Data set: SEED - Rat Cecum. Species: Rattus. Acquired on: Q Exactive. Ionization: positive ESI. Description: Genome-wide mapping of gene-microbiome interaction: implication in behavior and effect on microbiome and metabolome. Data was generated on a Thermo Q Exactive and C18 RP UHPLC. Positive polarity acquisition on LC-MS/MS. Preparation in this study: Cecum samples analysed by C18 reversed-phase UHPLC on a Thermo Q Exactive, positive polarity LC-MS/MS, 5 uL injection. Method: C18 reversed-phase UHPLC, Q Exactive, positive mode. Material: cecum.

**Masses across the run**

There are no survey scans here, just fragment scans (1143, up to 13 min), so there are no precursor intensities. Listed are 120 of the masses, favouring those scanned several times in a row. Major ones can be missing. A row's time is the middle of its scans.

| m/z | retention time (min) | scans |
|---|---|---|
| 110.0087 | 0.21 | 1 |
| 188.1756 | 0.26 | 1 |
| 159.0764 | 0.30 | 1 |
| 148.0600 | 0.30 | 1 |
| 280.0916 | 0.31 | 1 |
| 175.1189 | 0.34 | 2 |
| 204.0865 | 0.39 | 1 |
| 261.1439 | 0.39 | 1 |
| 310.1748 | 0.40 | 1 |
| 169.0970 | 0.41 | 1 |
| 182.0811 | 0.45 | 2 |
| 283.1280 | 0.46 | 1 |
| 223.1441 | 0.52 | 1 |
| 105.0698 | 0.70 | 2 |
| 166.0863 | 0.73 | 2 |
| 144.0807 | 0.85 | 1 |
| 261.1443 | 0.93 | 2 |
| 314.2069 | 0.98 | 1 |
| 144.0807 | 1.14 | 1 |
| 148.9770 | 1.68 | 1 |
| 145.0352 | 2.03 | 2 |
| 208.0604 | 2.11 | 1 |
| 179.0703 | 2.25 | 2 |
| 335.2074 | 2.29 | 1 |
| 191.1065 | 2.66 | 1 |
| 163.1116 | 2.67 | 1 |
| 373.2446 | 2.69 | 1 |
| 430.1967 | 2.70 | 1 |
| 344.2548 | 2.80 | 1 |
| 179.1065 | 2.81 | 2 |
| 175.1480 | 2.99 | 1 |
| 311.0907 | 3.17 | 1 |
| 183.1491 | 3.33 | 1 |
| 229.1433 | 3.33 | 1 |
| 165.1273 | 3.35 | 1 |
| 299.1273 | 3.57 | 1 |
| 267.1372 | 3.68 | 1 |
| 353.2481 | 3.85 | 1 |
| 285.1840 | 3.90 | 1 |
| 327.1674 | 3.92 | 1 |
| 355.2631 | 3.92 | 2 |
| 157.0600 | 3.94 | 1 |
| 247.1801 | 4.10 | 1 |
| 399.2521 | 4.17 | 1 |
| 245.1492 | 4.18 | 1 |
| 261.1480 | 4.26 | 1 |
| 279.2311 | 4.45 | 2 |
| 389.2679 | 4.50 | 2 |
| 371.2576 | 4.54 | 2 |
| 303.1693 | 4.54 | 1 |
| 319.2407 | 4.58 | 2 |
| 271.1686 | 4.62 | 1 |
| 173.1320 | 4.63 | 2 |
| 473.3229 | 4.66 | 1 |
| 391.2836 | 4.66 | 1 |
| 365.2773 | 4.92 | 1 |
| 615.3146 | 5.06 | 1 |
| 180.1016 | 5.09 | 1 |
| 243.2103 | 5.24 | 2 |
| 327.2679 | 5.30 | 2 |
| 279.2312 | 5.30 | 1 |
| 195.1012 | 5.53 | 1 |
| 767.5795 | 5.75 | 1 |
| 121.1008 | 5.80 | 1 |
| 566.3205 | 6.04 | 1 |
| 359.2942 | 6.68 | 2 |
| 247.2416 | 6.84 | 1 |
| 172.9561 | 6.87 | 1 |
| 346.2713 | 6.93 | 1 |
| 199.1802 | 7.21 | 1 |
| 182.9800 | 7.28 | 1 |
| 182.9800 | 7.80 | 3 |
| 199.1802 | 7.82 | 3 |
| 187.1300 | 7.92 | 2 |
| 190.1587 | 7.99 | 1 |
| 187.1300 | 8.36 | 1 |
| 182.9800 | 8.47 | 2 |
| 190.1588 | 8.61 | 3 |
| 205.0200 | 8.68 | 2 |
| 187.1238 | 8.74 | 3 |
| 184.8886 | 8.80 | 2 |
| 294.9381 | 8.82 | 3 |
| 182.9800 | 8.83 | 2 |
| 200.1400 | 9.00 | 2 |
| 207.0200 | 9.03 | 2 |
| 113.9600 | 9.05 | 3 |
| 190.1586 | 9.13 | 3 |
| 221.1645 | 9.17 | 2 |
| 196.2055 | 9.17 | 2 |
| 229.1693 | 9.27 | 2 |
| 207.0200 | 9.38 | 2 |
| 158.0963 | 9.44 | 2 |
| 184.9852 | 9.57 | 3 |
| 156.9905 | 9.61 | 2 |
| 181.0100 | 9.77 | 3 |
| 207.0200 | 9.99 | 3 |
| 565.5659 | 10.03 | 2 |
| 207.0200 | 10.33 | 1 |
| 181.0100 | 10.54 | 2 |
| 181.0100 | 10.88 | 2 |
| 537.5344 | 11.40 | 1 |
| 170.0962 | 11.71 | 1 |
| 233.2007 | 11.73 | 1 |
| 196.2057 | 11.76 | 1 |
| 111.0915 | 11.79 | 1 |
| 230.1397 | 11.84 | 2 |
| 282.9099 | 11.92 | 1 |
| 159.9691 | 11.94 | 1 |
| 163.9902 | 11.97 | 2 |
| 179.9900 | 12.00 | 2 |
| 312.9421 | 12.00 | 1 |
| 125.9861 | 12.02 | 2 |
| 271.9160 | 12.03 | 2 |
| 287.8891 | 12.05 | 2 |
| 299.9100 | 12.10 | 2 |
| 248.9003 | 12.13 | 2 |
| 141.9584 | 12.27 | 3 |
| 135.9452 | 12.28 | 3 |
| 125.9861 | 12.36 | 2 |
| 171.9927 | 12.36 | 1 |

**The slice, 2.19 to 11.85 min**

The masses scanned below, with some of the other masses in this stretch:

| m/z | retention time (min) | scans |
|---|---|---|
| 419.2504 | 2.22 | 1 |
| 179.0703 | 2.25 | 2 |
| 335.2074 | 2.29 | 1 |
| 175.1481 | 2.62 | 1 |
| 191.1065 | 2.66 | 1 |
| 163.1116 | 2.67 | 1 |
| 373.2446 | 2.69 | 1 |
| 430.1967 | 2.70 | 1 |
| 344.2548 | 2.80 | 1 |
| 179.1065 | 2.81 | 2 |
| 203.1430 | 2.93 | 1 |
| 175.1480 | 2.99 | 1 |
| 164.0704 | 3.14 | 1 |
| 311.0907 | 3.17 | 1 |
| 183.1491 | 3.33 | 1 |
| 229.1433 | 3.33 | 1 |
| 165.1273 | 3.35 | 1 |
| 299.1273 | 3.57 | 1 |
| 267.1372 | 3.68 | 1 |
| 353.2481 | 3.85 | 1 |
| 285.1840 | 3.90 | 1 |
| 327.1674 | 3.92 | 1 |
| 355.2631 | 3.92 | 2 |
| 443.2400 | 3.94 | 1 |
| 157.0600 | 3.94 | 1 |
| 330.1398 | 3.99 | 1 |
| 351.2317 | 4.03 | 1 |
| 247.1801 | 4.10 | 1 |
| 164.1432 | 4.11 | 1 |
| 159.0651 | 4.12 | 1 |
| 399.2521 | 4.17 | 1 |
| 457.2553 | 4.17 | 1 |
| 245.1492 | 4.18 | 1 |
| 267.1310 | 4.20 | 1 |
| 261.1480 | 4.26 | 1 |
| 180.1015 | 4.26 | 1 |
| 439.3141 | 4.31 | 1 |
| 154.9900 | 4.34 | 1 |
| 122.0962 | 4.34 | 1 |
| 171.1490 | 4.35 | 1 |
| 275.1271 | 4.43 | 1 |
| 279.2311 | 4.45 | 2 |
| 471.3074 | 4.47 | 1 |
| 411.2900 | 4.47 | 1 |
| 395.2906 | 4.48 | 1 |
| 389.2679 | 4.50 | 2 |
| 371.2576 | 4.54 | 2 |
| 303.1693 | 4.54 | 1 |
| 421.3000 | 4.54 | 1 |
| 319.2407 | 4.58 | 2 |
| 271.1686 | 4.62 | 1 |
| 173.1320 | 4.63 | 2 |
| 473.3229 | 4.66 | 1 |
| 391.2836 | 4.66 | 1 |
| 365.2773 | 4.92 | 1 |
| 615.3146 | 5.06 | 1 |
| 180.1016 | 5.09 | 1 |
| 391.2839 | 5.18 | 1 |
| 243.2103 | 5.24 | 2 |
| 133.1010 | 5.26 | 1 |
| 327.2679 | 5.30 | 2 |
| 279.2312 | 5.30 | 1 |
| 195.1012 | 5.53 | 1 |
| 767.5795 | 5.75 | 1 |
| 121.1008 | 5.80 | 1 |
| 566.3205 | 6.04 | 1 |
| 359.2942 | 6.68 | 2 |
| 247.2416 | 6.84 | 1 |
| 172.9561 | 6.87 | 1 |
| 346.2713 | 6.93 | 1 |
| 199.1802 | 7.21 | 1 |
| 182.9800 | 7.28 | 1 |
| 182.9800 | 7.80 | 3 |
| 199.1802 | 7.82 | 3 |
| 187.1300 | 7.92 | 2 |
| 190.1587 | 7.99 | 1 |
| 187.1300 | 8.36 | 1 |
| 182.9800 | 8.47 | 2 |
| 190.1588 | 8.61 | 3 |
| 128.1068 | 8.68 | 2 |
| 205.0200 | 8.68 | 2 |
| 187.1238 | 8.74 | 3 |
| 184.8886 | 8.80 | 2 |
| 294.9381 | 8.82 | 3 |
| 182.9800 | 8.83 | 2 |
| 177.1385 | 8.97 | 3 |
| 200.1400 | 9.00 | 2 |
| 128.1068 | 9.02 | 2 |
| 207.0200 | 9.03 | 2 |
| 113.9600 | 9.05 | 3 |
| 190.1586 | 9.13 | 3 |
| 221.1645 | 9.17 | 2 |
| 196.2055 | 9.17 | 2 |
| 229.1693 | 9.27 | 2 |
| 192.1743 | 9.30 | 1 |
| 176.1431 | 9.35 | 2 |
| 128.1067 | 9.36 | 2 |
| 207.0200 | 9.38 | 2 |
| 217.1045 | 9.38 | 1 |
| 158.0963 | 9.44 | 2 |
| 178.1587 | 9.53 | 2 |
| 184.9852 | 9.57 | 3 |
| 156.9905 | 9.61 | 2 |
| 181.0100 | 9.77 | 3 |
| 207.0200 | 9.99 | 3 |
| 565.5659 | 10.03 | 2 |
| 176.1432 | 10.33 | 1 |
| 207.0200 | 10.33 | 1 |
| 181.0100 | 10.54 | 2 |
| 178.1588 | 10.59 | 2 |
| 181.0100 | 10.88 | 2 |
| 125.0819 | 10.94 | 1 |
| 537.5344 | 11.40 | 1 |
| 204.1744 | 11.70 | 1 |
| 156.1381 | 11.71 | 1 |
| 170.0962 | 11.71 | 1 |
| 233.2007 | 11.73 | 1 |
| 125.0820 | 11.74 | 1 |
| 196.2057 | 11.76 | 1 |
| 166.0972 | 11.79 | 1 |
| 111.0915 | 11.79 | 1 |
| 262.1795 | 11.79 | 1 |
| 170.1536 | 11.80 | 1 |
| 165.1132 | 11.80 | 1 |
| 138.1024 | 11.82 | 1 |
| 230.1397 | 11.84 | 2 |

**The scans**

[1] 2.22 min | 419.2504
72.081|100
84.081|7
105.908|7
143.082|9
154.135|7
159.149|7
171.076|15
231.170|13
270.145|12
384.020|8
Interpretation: Ion C18H35N4O7+, likely [M+H]+ of C18H34N4O7; structure open. (p = 0.88). Class: Carboxylic acids and derivatives. This scan alone may not settle the call.
Structure candidates for C18H34N4O7 [M+H]+, most likely first:
CC(C)CC(NC(=O)C(NC(=O)C(NC(=O)C(N)CO)C(C)O)C(C)C)C(=O)O: 0.18
none of these: 0.82
Assigned peaks:
270.145 C12H20N3O4+
231.170 C11H23N2O3+
171.076 C7H11N2O3+
159.149 C8H19N2O+
143.082 C6H11N2O2+
84.081 C5H10N+
72.081 C4H10N+

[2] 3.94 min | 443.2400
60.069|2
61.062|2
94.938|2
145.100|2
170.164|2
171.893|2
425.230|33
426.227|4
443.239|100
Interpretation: Ion formula probably C24H36NaO6+. (p = 0.90).
Assigned peaks:
443.239 C24H36NaO6+ (precursor)
425.230 C24H34NaO5+ (H2O lost)

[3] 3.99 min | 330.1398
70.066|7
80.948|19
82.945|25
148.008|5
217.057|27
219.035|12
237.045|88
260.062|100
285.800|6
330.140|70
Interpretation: Ion C12H20N5O6+, likely [2M+NH4]+ of C6H8N2O3; structure open. (p = 0.89). Class: Diazines. This ion alone may not settle the call.
Assigned peaks:
330.140 C12H20N5O6+ (precursor)
260.062 C7H10N5O6+ (C5H10 lost)
219.035 C5H7N4O6+
217.057 C6H9N4O5+
70.066 C4H8N+

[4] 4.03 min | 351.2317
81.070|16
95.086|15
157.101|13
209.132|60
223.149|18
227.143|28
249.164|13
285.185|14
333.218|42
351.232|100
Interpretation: Ion formula probably C24H31O2+. (p = 0.73).
Assigned peaks:
351.232 C24H31O2+ (precursor)
285.185 C19H25O2+ (C5H6 lost)
249.164 C19H21+
227.143 C16H19O+
209.132 C16H17+
157.101 C12H13+
95.086 C7H11+
81.070 C6H9+

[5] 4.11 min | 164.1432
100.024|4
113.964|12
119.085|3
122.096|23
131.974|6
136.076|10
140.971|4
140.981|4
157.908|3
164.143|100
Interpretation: Ion formula C11H18N+; adduct and structure open.

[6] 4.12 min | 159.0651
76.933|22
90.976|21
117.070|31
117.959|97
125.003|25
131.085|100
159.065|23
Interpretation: Ion formula probably C7H11O4+. This scan alone may not settle the call.

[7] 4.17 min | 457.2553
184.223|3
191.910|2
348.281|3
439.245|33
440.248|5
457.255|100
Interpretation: Ion formula C25H38NaO6+; adduct and structure open. This scan alone may not settle the call. (p = 0.91).
Assigned peaks:
457.255 C25H38NaO6+ (precursor)
439.245 C25H36NaO5+ (H2O lost)

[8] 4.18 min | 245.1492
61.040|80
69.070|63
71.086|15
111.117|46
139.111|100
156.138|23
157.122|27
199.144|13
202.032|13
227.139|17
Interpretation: [M+H]+ of C11H20N2O4; best candidate, uncertain: 2-(carbamoylcarbamoyl)-2-ethyl-3-methylhexanoic acid, CCCC(C)C(CC)(C(=O)O)C(=O)NC(N)=O. (p = 0.67). Class: Carboxylic acids and derivatives.
Structure candidates for C11H20N2O4 [M+H]+, most likely first:
2-(carbamoylcarbamoyl)-2-ethyl-3-methylhexanoic acid, CCCC(C)C(CC)(C(=O)O)C(=O)NC(N)=O: 0.67
none of these: 0.33
Assigned peaks:
227.139 C11H19N2O3+ (H2O lost)
199.144 C10H19N2O2+ (CH2O2 lost)
157.122 C9H17O2+ (C2H4N2O2 lost)
156.138 C9H18NO+ (C2H3NO3 lost)
139.111 C9H15O+
111.117 C8H15+
71.086 C5H11+
69.070 C5H9+

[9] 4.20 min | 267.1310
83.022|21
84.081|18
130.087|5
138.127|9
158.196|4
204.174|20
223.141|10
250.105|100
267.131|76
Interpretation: Appears at about the same time as scan 8, and together they fit one molecule, C11H20N2O4, as [M+H]+ there and [M+Na]+ here. So this ion is probably C11H20N2NaO4+.
Structure candidates for C11H20N2O4 [M+Na]+, most likely first:
10-(carbamoylamino)-10-oxodecanoic acid, NC(=O)NC(=O)CCCCCCCCC(=O)O: 0.07
2-(carbamoylcarbamoyl)-2-ethyl-3-methylhexanoic acid, CCCC(C)C(CC)(C(=O)O)C(=O)NC(N)=O: 0.04
none of these: 0.89
Assigned peaks:
267.131 C11H20N2NaO4+ (precursor)
250.105 C11H17NNaO4+ (NH3 lost)
223.141 C10H20N2NaO2+ (CO2 lost)
138.127 C9H16N+
130.087 C6H12NO2+
84.081 C5H10N+

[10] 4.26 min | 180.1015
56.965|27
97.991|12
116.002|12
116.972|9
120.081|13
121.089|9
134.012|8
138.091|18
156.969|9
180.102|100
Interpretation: Ion formula C10H14NO2+; adduct and structure open.

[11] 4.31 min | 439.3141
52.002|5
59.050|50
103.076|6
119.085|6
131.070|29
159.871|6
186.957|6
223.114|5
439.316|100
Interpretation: By mass alone: 131.070 C6H11O3+, 119.085 C9H11+, 103.076 C5H11O2+, 59.050 C3H7O+. Formula candidates: C24H43N2O5+, score 0.11.

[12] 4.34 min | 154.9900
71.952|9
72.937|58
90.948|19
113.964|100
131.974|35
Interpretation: Likely inorganic or metal-containing ion. (p = 0.80)

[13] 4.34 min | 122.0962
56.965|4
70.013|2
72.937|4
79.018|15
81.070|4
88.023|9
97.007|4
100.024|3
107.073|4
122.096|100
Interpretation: Ion C8H12N+, likely [M+H]+ of C8H11N; structure open.

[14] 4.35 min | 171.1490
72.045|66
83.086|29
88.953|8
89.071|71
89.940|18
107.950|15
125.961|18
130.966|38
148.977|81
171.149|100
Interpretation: Ion formula probably C9H19N2O+.

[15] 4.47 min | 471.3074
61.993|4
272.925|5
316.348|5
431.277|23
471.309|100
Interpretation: Ion formula probably C29H43O5+. This scan alone may not settle the call. (p = 0.67).
Assigned peaks:
471.309 C29H43O5+ (precursor)
431.277 C26H39O5+ (C3H4 lost)

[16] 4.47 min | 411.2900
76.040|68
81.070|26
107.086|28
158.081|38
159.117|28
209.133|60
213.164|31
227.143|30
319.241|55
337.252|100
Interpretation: Ion formula probably C27H39O3+. This scan alone may not settle the call. (p = 0.89).
Assigned peaks:
337.252 C24H33O+ (C3H6O2 lost)
319.241 C24H31+ (C3H8O3 lost)
227.143 C16H19O+
213.164 C16H21+
209.133 C16H17+
159.117 C12H15+
107.086 C8H11+
81.070 C6H9+

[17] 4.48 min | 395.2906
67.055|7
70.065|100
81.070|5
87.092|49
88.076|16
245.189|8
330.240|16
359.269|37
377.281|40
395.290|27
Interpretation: Ion C22H39N2O4+, likely [M+H]+ of C22H38N2O4; structure open. (p = 0.82).
Assigned peaks:
395.290 C22H39N2O4+ (precursor)
377.281 C22H37N2O3+ (H2O lost)
359.269 C22H35N2O2+ (2 H2O lost)
245.189 C17H25O+
88.076 C4H10NO+
87.092 C4H11N2+
81.070 C6H9+
70.065 C4H8N+
67.055 C5H7+

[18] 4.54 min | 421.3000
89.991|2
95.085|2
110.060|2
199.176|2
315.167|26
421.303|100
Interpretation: By mass alone: 110.060 C6H8NO+, 95.085 C7H11+.

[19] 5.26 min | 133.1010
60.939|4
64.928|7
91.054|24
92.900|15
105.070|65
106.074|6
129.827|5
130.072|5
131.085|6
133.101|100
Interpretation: Ion C10H13+, likely [M+H-H2O]+ of C10H14O; structure open. This scan alone may not settle the call. (p = 0.74).
Structure candidates for C10H14O [M+H-H2O]+, most likely first:
Perillaldehyde, C=C(C)C1CC=C(C=O)CC1: 0.07
p-Cymen-8-ol, Cc1ccc(C(C)(C)O)cc1: 0.04
none of these: 0.89
Assigned peaks:
133.101 C10H13+ (precursor)
105.070 C8H9+ (C2H4 lost)
91.054 C7H7+ (C3H6 lost)

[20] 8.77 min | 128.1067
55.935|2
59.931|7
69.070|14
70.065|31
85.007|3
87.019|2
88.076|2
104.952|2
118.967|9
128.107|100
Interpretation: Ion formula C7H14NO+; adduct and structure open. (p = 0.99).
Structure candidates for C7H13NO [M+H]+, most likely first:
1-acetylpiperidine, CC(=O)N1CCCCC1: 0.13
none of these: 0.87
Assigned peaks:
128.107 C7H14NO+ (precursor)
88.076 C4H10NO+ (C3H4 lost)
70.065 C4H8N+ (C3H6O lost)
69.070 C5H9+ (C2H5NO lost)

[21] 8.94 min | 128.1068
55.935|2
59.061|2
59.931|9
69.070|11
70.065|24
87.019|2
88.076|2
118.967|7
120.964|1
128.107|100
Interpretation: Ion formula C7H14NO+; adduct and structure open. (p = 0.99).
Structure candidates for C7H13NO [M+H]+, most likely first:
1-acetylpiperidine, CC(=O)N1CCCCC1: 0.13
none of these: 0.87
Assigned peaks:
128.107 C7H14NO+ (precursor)
88.076 C4H10NO+ (C3H4 lost)
70.065 C4H8N+ (C3H6O lost)
69.070 C5H9+ (C2H5NO lost)

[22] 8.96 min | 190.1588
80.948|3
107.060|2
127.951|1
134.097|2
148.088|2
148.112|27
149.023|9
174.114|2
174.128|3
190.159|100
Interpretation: Ion formula C13H20N+; adduct and structure open. (p = 1.00).
Structure candidates for C13H19N [M+H]+, most likely first:
3,3-dimethyl-6-propan-2-yl-1,2-dihydroindole, CC(C)c1ccc2c(c1)NCC2(C)C: 0.04
2-methyl-8-propan-2-yl-1,2,3,4-tetrahydroquinoline, CC1CCc2cccc(C(C)C)c2N1: 0.04
3,3-dimethyl-7-propan-2-yl-1,2-dihydroindole, CC(C)c1cccc2c1NCC2(C)C: 0.04
none of these: 0.88
Assigned peaks:
190.159 C13H20N+ (precursor)
174.128 C12H16N+ (CH4 lost)
148.112 C10H14N+ (C3H6 lost)
134.097 C9H12N+ (C4H8 lost)

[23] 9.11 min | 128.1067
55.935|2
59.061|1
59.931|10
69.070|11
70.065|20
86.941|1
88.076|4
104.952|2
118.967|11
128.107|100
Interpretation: Ion formula C7H14NO+; adduct and structure open. (p = 0.99).
Structure candidates for C7H13NO [M+H]+, most likely first:
1-acetylpiperidine, CC(=O)N1CCCCC1: 0.13
none of these: 0.87
Assigned peaks:
128.107 C7H14NO+ (precursor)
88.076 C4H10NO+ (C3H4 lost)
70.065 C4H8N+ (C3H6O lost)
69.070 C5H9+ (C2H5NO lost)

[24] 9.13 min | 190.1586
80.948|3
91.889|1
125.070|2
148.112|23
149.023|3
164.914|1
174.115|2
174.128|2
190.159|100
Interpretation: Ion formula C13H20N+; adduct and structure open. (p = 1.00).
Structure candidates for C13H19N [M+H]+, most likely first:
3,3-dimethyl-6-propan-2-yl-1,2-dihydroindole, CC(C)c1ccc2c(c1)NCC2(C)C: 0.04
2-methyl-8-propan-2-yl-1,2,3,4-tetrahydroquinoline, CC1CCc2cccc(C(C)C)c2N1: 0.04
3,3-dimethyl-7-propan-2-yl-1,2-dihydroindole, CC(C)c1cccc2c1NCC2(C)C: 0.04
none of these: 0.88
Assigned peaks:
190.159 C13H20N+ (precursor)
174.128 C12H16N+ (CH4 lost)
148.112 C10H14N+ (C3H6 lost)

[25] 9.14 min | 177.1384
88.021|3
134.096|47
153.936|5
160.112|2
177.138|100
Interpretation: Ion C11H17N2+, likely [M+H]+ of C11H16N2; structure open. (p = 0.88).
Structure candidates for C11H16N2 [M+H]+, most likely first:
1-(3-Methylphenyl)piperazine, Cc1cccc(N2CCNCC2)c1: 0.20
1-(4-methylphenyl)piperazine, Cc1ccc(N2CCNCC2)cc1: 0.05
Ortho-Methylphenylpiperazine, Cc1ccccc1N1CCNCC1: 0.03
1-methyl-3-phenylpiperazine, CN1CCNC(c2ccccc2)C1: 0.03
none of these: 0.69
Assigned peaks:
177.138 C11H17N2+ (precursor)
160.112 C11H14N+ (NH3 lost)
134.096 C9H12N+ (C2H5N lost)

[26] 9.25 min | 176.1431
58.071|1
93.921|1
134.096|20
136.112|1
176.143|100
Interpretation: Ion formula C12H18N+; adduct and structure open. (p = 0.99).
Assigned peaks:
176.143 C12H18N+ (precursor)
136.112 C9H14N+ (C3H4 lost)
134.096 C9H12N+ (C3H6 lost)

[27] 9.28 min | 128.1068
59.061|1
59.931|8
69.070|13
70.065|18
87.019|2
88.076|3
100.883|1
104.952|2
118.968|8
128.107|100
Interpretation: Ion formula C7H14NO+; adduct and structure open. (p = 0.99).
Structure candidates for C7H13NO [M+H]+, most likely first:
1-acetylpiperidine, CC(=O)N1CCCCC1: 0.13
none of these: 0.87
Assigned peaks:
128.107 C7H14NO+ (precursor)
88.076 C4H10NO+ (C3H4 lost)
70.065 C4H8N+ (C3H6O lost)
69.070 C5H9+ (C2H5NO lost)

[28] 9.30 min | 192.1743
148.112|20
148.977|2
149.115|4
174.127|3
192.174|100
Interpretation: Ion formula C13H22N+; adduct and structure open. (p = 1.00).
Assigned peaks:
192.174 C13H22N+ (precursor)
148.112 C10H14N+ (C3H8 lost)

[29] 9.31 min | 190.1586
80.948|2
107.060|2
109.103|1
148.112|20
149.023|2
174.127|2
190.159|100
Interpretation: Ion formula C13H20N+; adduct and structure open. (p = 1.00).
Structure candidates for C13H19N [M+H]+, most likely first:
3,3-dimethyl-6-propan-2-yl-1,2-dihydroindole, CC(C)c1ccc2c(c1)NCC2(C)C: 0.04
2-methyl-8-propan-2-yl-1,2,3,4-tetrahydroquinoline, CC1CCc2cccc(C(C)C)c2N1: 0.04
3,3-dimethyl-7-propan-2-yl-1,2-dihydroindole, CC(C)c1cccc2c1NCC2(C)C: 0.04
none of these: 0.88
Assigned peaks:
190.159 C13H20N+ (precursor)
174.127 C12H16N+ (CH4 lost)
148.112 C10H14N+ (C3H6 lost)

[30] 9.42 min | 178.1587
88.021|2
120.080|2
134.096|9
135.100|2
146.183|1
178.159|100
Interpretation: Ion C12H20N+, likely [M+H]+ of C12H19N; structure open. (p = 0.92).
Structure candidates, most likely first:
5-ethyl-N-methyl-2-propan-2-ylaniline, CCc1ccc(C(C)C)c(NC)c1 as [M+H]+: 0.07
triethyl(phenyl)azanium, CC[N+](CC)(CC)c1ccccc1 as [M]+: 0.03
dimethyl-(3-methylphenyl)-propan-2-ylazanium, Cc1cccc([N+](C)(C)C(C)C)c1 as [M]+: 0.03
none of these: 0.87
Assigned peaks:
178.159 C12H20N+ (precursor)
134.096 C9H12N+ (C3H8 lost)
120.080 C8H10N+ (C4H10 lost)

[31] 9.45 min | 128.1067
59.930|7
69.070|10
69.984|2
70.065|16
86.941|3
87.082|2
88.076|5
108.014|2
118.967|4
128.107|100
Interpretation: Ion formula C7H14NO+; adduct and structure open. (p = 0.99).
Structure candidates for C7H13NO [M+H]+, most likely first:
1-acetylpiperidine, CC(=O)N1CCCCC1: 0.13
none of these: 0.87
Assigned peaks:
128.107 C7H14NO+ (precursor)
88.076 C4H10NO+ (C3H4 lost)
70.065 C4H8N+ (C3H6O lost)
69.070 C5H9+ (C2H5NO lost)

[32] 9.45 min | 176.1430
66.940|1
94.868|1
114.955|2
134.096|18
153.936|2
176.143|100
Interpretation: Ion formula C12H18N+; adduct and structure open. (p = 0.98).
Assigned peaks:
176.143 C12H18N+ (precursor)
134.096 C9H12N+ (C3H6 lost)

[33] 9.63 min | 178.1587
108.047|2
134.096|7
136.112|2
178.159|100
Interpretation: Ion C12H20N+, likely [M+H]+ of C12H19N; structure open. (p = 0.93).
Structure candidates, most likely first:
triethyl(phenyl)azanium, CC[N+](CC)(CC)c1ccccc1 as [M]+: 0.08
1-methyl-4-propan-2-yl-2,3,3a,4-tetrahydroindole, CC(C)C1C=CC=C2C1CCN2C as [M+H]+: 0.03
CCCC=CC=CC1=NCCCC1 as [M+H]+ (in silico): 0.03
none of these: 0.86
Assigned peaks:
178.159 C12H20N+ (precursor)
136.112 C9H14N+ (C3H6 lost)
134.096 C9H12N+ (C3H8 lost)

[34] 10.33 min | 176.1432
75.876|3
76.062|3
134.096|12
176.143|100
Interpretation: Ion formula C12H18N+; adduct and structure open. (p = 0.98).
Assigned peaks:
176.143 C12H18N+ (precursor)
134.096 C9H12N+ (C3H6 lost)

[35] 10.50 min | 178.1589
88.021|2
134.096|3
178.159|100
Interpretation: Ion C12H20N+, likely [M+H]+ of C12H19N; structure open. (p = 0.95).
Assigned peaks:
178.159 C12H20N+ (precursor)
134.096 C9H12N+ (C3H8 lost)

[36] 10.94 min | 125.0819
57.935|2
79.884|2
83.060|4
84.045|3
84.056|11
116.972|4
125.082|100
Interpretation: Ion formula C5H9N4+; adduct and structure open. (p = 1.00).
Assigned peaks:
125.082 C5H9N4+ (precursor)
84.056 C3H6N3+ (C2H3N lost)
83.060 C4H7N2+ (CH2N2 lost)

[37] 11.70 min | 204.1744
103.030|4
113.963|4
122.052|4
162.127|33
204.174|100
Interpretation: Ion formula C14H22N+; adduct and structure open. (p = 0.95).
Assigned peaks:
204.174 C14H22N+ (precursor)
162.127 C11H16N+ (C3H6 lost)

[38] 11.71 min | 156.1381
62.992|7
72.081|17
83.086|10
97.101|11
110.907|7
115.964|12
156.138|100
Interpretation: Ion formula C9H18NO+; adduct and structure open. (p = 0.99).
Assigned peaks:
156.138 C9H18NO+ (precursor)
97.101 C7H13+ (C2H5NO lost)
83.086 C6H11+ (C3H7NO lost)
72.081 C4H10N+ (C5H8O lost)

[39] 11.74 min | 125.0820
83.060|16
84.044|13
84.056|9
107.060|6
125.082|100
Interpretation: Ion formula C5H9N4+; adduct and structure open. (p = 1.00).
Assigned peaks:
125.082 C5H9N4+ (precursor)
84.056 C3H6N3+ (C2H3N lost)
83.060 C4H7N2+ (CH2N2 lost)

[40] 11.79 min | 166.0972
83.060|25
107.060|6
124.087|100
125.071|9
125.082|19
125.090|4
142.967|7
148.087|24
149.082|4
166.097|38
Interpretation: Ion C8H12N3O+, likely [M+H]+ of C8H11N3O; structure open. (p = 0.88).
Structure candidates for C8H11N3O [M+H]+, most likely first:
N-(2,5-dimethylpyrimidin-4-yl)acetamide, CC(=O)Nc1nc(C)ncc1C (in silico): 0.09
CC(=O)Nc1cnc(C)nc1C (in silico): 0.04
CC(=O)Nc1nc(C)cnc1C (in silico): 0.04
none of these: 0.83
Assigned peaks:
166.097 C8H12N3O+ (precursor)
148.087 C8H10N3+ (H2O lost)
125.071 C6H9N2O+ (C2H3N lost)
124.087 C6H10N3+ (C2H2O lost)
107.060 C6H7N2+ (C2H5NO lost)
83.060 C4H7N2+ (C4H5NO lost)

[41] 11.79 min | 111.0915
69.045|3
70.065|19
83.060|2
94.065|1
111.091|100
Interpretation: Ion formula C6H11N2+; adduct and structure open. (p = 1.00).
Assigned peaks:
111.091 C6H11N2+ (precursor)
94.065 C6H8N+ (NH3 lost)
83.060 C4H7N2+ (C2H4 lost)
70.065 C4H8N+ (C2H3N lost)
69.045 C3H5N2+ (C3H6 lost)

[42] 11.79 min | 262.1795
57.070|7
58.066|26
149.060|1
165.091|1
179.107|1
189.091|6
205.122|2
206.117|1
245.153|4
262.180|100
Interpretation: Ion formula C16H24NO2+; adduct and structure open. (p = 1.00).
Assigned peaks:
262.180 C16H24NO2+ (precursor)
245.153 C16H21O2+ (NH3 lost)
206.117 C12H16NO2+ (C4H8 lost)
205.122 C13H17O2+ (C3H7N lost)
189.091 C12H13O2+ (C4H11N lost)
179.107 C11H15O2+ (C5H9N lost)
165.091 C10H13O2+ (C6H11N lost)
149.060 C9H9O2+
58.066 C3H8N+
57.070 C4H9+

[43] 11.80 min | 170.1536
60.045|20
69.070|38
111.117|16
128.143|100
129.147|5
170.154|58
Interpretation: Ion formula C10H20NO+; adduct and structure open. (p = 1.00).
Assigned peaks:
170.154 C10H20NO+ (precursor)
128.143 C8H18N+ (C2H2O lost)
111.117 C8H15+ (C2H5NO lost)
69.070 C5H9+
60.045 C2H6NO+

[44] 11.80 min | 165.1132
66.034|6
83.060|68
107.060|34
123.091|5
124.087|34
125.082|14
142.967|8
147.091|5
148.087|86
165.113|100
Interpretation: Ion formula C8H13N4+; adduct and structure open. (p = 1.00).
Assigned peaks:
165.113 C8H13N4+ (precursor)
148.087 C8H10N3+ (NH3 lost)
125.082 C5H9N4+ (C3H4 lost)
124.087 C6H10N3+ (C2H3N lost)
123.091 C7H11N2+ (CH2N2 lost)
107.060 C6H7N2+ (C2H6N2 lost)
83.060 C4H7N2+ (C4H6N2 lost)
66.034 C4H4N+ (C4H9N3 lost)

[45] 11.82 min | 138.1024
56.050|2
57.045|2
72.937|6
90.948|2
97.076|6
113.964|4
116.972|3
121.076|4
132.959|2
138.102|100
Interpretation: Ion formula C7H12N3+; adduct and structure open.

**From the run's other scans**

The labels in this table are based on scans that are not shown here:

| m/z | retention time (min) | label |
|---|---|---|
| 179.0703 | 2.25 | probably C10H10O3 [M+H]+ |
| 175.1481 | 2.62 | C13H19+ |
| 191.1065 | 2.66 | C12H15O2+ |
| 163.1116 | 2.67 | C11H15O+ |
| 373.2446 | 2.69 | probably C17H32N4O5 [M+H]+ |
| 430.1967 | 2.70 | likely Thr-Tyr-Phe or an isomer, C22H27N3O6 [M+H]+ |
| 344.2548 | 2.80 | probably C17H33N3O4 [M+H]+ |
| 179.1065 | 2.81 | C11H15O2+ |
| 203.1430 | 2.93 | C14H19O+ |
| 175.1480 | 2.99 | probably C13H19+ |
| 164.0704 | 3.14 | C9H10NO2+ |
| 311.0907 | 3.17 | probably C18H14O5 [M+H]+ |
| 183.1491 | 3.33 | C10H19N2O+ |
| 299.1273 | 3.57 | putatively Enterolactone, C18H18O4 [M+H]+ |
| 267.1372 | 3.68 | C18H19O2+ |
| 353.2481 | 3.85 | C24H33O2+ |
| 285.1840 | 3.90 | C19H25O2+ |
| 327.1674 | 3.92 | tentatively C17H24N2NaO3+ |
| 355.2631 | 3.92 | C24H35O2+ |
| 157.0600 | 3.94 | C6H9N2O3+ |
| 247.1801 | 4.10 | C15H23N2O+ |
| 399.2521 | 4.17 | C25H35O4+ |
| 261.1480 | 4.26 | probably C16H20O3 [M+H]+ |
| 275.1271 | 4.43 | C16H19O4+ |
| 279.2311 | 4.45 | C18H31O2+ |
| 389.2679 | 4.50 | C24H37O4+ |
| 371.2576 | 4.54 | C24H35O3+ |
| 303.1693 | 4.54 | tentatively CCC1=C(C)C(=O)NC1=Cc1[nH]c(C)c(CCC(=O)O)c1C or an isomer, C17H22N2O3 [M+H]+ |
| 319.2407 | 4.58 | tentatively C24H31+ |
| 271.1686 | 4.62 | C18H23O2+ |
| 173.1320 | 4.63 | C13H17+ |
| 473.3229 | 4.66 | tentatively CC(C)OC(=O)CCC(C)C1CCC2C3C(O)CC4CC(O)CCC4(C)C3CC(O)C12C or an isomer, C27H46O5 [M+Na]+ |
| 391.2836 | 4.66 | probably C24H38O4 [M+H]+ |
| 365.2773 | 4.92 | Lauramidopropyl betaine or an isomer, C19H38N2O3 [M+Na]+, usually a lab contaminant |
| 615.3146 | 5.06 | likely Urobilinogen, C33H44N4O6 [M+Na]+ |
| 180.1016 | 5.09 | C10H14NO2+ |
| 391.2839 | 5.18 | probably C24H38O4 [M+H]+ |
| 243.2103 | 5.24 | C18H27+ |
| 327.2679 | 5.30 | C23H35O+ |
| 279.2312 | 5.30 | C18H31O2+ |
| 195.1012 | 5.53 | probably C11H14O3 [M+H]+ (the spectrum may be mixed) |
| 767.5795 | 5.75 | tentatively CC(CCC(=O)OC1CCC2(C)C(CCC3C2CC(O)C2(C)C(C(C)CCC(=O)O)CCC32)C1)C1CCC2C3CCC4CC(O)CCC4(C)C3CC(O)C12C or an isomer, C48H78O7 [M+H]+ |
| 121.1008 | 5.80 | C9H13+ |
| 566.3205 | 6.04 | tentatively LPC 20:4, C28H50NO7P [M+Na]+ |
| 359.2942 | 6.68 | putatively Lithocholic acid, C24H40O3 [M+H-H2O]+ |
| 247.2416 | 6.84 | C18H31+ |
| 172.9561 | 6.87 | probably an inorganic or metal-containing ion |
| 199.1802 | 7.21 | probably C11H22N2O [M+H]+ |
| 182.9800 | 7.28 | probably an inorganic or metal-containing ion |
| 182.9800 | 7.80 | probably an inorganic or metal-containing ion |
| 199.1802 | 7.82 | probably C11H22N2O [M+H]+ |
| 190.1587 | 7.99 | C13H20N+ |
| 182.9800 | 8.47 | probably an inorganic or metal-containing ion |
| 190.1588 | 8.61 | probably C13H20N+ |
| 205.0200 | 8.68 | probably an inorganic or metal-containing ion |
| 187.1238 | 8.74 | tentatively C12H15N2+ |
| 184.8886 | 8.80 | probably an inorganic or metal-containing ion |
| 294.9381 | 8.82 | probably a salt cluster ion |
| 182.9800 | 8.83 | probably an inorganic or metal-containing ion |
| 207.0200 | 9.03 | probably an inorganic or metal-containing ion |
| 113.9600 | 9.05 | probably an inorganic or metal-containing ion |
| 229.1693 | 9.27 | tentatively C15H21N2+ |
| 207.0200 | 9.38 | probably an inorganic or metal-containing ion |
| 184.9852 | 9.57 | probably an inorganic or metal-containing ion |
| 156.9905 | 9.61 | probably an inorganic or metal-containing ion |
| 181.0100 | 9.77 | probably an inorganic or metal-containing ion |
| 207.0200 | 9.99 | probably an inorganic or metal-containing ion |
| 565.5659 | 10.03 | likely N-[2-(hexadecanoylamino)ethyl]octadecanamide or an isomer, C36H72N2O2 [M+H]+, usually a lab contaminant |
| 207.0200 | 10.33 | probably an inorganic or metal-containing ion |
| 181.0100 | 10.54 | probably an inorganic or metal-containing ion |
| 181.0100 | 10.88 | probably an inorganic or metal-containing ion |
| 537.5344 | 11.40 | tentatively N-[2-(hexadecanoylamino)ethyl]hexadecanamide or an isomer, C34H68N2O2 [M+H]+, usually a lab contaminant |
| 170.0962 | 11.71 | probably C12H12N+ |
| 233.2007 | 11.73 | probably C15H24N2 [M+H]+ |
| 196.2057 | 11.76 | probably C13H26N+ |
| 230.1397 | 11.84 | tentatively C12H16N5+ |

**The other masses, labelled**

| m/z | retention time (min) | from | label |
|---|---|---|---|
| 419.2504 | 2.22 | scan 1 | probably C18H34N4O7 [M+H]+ |
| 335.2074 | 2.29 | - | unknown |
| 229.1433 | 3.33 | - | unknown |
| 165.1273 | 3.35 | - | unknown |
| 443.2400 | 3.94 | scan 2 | tentatively C24H36NaO6+ |
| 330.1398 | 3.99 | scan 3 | probably C6H8N2O3 [2M+NH4]+ |
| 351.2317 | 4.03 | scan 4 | tentatively C24H31O2+ |
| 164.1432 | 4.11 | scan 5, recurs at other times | probably C11H18N+ (perhaps background, or a peak's tail) |
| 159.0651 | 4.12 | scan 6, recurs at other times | tentatively C7H11O4+ (perhaps background, or a peak's tail) |
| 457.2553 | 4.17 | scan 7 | probably C25H38NaO6+ |
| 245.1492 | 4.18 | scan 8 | tentatively 2-(carbamoylcarbamoyl)-2-ethyl-3-methylhexanoic acid, C11H20N2O4 [M+H]+ |
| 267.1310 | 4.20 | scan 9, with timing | probably [M+Na]+ of the molecule that gives 245.1492 (C11H20N2O4) |
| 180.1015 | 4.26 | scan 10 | probably C10H14NO2+ |
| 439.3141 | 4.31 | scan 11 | unknown |
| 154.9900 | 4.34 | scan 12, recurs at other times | probably an inorganic or metal-containing ion (perhaps background, or a peak's tail) |
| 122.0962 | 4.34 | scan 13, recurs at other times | probably C8H11N [M+H]+ (perhaps background, or a peak's tail) |
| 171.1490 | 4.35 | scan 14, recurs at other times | tentatively C9H19N2O+ (perhaps background, or a peak's tail) |
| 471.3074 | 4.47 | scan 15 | tentatively C29H43O5+ |
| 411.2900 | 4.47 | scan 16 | tentatively C27H39O3+ |
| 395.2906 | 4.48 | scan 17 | probably C22H38N2O4 [M+H]+ |
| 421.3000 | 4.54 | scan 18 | unknown |
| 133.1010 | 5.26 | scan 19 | probably C10H14O [M+H-H2O]+ |
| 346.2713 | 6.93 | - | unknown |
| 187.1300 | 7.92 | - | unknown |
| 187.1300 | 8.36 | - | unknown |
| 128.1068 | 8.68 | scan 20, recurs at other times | C7H14NO+ (perhaps background, or a peak's tail) |
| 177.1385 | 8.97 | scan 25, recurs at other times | probably C11H16N2 [M+H]+ (perhaps background, or a peak's tail) |
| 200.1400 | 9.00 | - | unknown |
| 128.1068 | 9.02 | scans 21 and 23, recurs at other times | C7H14NO+ (perhaps background, or a peak's tail) |
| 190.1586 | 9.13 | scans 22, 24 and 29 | C13H20N+ |
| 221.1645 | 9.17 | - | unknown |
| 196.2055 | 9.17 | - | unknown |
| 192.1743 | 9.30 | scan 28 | C13H22N+ |
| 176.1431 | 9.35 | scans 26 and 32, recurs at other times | C12H18N+ (perhaps background, or a peak's tail) |
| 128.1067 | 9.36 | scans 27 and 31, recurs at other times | C7H14NO+ (perhaps background, or a peak's tail) |
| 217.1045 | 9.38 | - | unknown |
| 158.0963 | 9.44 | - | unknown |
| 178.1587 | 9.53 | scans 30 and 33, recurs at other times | probably C12H19N [M+H]+ (perhaps background, or a peak's tail) |
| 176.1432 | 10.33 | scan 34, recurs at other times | C12H18N+ (perhaps background, or a peak's tail) |
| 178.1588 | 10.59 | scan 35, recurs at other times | probably C12H19N [M+H]+ (perhaps background, or a peak's tail) |
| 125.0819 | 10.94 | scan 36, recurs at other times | C5H9N4+ (perhaps background, or a peak's tail) |
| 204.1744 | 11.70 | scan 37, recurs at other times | C14H22N+ (perhaps background, or a peak's tail) |
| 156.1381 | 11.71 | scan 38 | C9H18NO+ |
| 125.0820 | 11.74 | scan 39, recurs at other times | C5H9N4+ (perhaps background, or a peak's tail) |
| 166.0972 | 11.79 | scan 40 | probably C8H11N3O [M+H]+ |
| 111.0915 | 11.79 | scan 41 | C6H11N2+ |
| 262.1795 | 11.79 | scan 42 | C16H24NO2+ |
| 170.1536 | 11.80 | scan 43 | C10H20NO+ |
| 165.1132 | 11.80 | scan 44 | C8H13N4+ |
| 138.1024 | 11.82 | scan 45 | probably C7H12N3+ |

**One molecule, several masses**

- At 4.18 min, 2 masses probably come from one molecule, tentatively 2-(carbamoylcarbamoyl)-2-ethyl-3-methylhexanoic acid (C11H20N2O4): 245.1492 [M+H]+ and 267.1310 [M+Na]+.